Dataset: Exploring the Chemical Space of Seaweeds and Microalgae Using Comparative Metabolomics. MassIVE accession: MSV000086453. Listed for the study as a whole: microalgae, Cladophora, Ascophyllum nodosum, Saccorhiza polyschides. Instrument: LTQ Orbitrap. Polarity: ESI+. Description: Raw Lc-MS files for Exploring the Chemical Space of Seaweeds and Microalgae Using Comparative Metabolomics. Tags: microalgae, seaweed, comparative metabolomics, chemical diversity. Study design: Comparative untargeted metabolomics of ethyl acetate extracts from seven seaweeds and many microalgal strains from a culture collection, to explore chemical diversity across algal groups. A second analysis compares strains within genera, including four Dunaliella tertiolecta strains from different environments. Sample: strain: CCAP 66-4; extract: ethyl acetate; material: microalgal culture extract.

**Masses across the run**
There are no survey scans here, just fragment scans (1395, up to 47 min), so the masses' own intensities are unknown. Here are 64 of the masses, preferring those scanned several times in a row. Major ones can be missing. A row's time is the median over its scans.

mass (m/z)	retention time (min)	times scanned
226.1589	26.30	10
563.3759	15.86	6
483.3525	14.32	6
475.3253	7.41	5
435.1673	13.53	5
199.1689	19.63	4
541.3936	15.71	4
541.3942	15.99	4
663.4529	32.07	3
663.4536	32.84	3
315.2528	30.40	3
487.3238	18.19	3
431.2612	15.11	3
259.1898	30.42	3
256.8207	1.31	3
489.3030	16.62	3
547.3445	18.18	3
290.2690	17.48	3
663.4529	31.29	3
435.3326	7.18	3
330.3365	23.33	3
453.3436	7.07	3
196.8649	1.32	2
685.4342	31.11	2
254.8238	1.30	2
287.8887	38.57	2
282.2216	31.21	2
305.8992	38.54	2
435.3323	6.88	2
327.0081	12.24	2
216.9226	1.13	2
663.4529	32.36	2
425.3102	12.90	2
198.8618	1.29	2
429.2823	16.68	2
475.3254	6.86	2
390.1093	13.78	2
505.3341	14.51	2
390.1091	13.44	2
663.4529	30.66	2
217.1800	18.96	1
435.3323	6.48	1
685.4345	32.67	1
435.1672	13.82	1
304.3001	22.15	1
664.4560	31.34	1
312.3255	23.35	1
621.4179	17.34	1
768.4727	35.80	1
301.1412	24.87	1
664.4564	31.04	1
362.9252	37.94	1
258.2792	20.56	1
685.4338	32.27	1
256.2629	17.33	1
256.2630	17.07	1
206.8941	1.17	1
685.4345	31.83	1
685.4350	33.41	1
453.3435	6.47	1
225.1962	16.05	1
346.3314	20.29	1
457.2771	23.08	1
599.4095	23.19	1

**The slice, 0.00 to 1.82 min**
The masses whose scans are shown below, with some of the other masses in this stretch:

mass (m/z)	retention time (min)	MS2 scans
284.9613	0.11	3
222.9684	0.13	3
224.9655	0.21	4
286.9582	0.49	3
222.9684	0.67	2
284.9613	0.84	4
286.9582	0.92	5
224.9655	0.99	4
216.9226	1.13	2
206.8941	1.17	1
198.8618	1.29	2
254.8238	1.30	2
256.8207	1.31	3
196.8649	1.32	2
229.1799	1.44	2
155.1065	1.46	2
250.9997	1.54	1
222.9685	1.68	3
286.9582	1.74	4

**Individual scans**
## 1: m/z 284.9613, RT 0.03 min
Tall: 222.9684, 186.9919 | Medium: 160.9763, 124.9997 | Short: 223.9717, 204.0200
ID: [M+H]+ of Tris(2-chloroethyl) phosphate (C6H12Cl3O4P); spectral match. O=P(OCCCl)(OCCCl)OCCCl A positional isomer or stereoisomer could give the same spectrum. Belongs to Organic acids and derivatives > Organic phosphoric acids and derivatives.

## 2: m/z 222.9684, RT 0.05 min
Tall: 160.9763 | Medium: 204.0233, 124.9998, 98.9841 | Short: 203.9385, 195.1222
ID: Best ion formula, uncertain: C4H10Cl2O4P+. Class: Organic phosphoric acids and derivatives. May be an in-source fragment.

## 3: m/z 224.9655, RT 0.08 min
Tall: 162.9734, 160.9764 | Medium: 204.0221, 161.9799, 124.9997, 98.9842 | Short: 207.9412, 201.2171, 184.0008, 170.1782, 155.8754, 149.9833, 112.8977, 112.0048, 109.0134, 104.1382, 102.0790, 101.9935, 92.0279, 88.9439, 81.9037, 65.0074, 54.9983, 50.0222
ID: Reads as inorganic or metal-containing ion.

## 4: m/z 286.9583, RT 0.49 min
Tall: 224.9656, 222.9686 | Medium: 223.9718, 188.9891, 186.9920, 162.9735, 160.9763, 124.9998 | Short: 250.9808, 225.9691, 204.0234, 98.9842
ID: The ion is C6H13Cl3O4P+. What was isolated is the M+2 isotope of that ion.

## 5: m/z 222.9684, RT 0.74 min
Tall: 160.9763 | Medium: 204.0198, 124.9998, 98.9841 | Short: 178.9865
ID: The ion is C4H10Cl2O4P+. May be an in-source fragment.

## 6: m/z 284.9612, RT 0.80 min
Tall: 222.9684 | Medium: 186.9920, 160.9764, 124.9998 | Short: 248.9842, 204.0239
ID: C6H12Cl3O4P, seen as [M+H]+. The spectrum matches Tris(2-chloroethyl) phosphate, O=P(OCCCl)(OCCCl)OCCCl (MSI level 2). Stereochemistry is not determined. Compound class: Organic phosphoric acids and derivatives.
Peak formulas, by exact mass:
248.9842 C6H12Cl2O4P+

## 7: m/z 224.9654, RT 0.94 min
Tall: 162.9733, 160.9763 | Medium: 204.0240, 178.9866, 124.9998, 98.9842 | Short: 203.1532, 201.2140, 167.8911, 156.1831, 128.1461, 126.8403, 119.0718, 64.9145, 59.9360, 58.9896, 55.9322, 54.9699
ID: Reads as inorganic or metal-containing ion.

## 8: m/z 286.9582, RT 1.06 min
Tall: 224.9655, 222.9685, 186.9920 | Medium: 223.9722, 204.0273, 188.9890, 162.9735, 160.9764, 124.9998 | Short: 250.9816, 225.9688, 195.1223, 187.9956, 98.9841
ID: Reads as inorganic or metal-containing ion.

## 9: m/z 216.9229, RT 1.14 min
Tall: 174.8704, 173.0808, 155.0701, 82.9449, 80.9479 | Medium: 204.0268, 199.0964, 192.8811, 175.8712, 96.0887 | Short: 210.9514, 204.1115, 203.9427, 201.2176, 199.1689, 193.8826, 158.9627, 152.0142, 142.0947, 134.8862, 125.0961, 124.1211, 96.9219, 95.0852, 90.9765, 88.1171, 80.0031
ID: Reads as inorganic or metal-containing ion.

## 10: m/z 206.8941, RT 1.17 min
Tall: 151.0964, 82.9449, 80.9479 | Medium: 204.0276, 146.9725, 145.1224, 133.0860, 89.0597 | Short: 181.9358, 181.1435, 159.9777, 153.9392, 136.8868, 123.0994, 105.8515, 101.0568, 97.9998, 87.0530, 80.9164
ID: Best ion formula, uncertain: C4H3Cl4O+. A better scan would help confirm this. Some main peaks are unassigned, so the spectrum may be mixed.

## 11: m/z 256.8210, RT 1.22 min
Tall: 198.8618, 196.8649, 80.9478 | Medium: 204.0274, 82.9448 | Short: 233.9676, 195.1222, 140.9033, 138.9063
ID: Reads as inorganic or metal-containing ion.

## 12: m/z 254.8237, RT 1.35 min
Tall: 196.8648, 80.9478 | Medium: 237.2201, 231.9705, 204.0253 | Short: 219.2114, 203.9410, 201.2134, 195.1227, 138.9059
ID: Reads as inorganic or metal-containing ion.

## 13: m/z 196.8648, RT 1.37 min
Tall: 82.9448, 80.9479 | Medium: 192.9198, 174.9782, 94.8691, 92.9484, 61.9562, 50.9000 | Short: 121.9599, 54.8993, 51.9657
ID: Reads as inorganic or metal-containing ion.

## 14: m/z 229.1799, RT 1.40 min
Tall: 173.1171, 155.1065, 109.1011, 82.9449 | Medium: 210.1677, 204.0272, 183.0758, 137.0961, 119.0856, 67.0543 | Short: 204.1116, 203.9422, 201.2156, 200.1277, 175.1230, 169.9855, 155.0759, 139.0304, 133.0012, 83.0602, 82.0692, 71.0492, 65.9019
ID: Likely formula C13H24O3 ([M+H]+, ion C13H25O3+).
Peak formulas, by exact mass:
67.0543 C5H7+
109.1011 C8H13+
119.0856 C9H11+
155.1065 C9H15O2+
173.1171 C9H17O3+

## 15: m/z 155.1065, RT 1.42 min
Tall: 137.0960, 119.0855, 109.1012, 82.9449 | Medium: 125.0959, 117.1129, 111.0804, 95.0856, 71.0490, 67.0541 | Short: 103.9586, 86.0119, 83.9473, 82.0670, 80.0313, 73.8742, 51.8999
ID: Likely formula C9H14O2 ([M+H]+, ion C9H15O2+).
Peak formulas, by exact mass:
67.0541 C5H7+
71.0490 C4H7O+
95.0856 C7H11+
109.1012 C8H13+
111.0804 C7H11O+
119.0855 C9H11+
125.0959 C8H13O+
137.0960 C9H13O+

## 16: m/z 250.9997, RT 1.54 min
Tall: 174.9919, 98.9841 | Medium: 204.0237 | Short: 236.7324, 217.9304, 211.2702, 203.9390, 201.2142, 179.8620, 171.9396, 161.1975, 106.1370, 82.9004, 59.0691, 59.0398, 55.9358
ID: Tentatively Bis-(1-chloro-2-propyl) phosphate, CC(CCl)OP(=O)(O)OC(C)CCl (C6H13Cl2O4P, [M+H]+). Class: Organic phosphoric acids and derivatives. A better scan would help confirm this.
Possible structures for C6H13Cl2O4P [M+H]+ (probability):
Bis-(1-chloro-2-propyl) phosphate, CC(CCl)OP(=O)(O)OC(C)CCl: 0.65
other: 0.35

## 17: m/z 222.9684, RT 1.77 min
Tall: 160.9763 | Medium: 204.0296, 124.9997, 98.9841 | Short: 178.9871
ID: Best ion formula, uncertain: C4H10Cl2O4P+. Class: Organic phosphoric acids and derivatives. May be an in-source fragment.

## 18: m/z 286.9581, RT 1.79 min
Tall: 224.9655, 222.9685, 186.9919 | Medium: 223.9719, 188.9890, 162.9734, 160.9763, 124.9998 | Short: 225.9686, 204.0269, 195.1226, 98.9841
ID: Best ion formula, uncertain: C6H13Cl3O4P+. What was isolated is the M+2 isotope of that ion.

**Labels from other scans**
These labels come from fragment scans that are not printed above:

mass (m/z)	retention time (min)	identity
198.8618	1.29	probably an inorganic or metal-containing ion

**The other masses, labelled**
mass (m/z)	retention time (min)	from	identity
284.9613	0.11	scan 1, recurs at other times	putatively Tris(2-chloroethyl) phosphate, C6H12Cl3O4P [M+H]+, usually a lab contaminant (perhaps background, or a peak's tail)
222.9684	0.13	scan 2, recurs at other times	tentatively C4H10Cl2O4P+ (perhaps background, or a peak's tail)
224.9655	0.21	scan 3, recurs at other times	probably an inorganic or metal-containing ion (perhaps background, or a peak's tail)
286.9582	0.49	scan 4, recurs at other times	perhaps an isotope peak of C6H13Cl3O4P+ (perhaps background, or a peak's tail)
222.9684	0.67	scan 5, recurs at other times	probably C4H10Cl2O4P+ (perhaps background, or a peak's tail)
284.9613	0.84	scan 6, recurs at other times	putatively Tris(2-chloroethyl) phosphate, C6H12Cl3O4P [M+H]+, usually a lab contaminant (perhaps background, or a peak's tail)
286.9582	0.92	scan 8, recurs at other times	probably an inorganic or metal-containing ion (perhaps background, or a peak's tail)
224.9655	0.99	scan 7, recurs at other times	probably an inorganic or metal-containing ion (perhaps background, or a peak's tail)
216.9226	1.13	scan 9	probably an inorganic or metal-containing ion
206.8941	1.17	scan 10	tentatively C4H3Cl4O+ (the spectrum may be mixed)
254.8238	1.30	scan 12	probably an inorganic or metal-containing ion
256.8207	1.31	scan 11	probably an inorganic or metal-containing ion
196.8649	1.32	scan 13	probably an inorganic or metal-containing ion
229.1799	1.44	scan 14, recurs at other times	probably C13H24O3 [M+H]+ (perhaps background, or a peak's tail)
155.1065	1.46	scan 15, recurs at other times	probably C9H14O2 [M+H]+ (perhaps background, or a peak's tail)
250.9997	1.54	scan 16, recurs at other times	tentatively Bis-(1-chloro-2-propyl) phosphate, C6H13Cl2O4P [M+H]+, usually a lab contaminant (perhaps background, or a peak's tail)
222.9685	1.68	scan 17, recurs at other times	tentatively C4H10Cl2O4P+ (perhaps background, or a peak's tail)
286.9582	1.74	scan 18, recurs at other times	perhaps an isotope peak of C6H13Cl3O4P+ (perhaps background, or a peak's tail)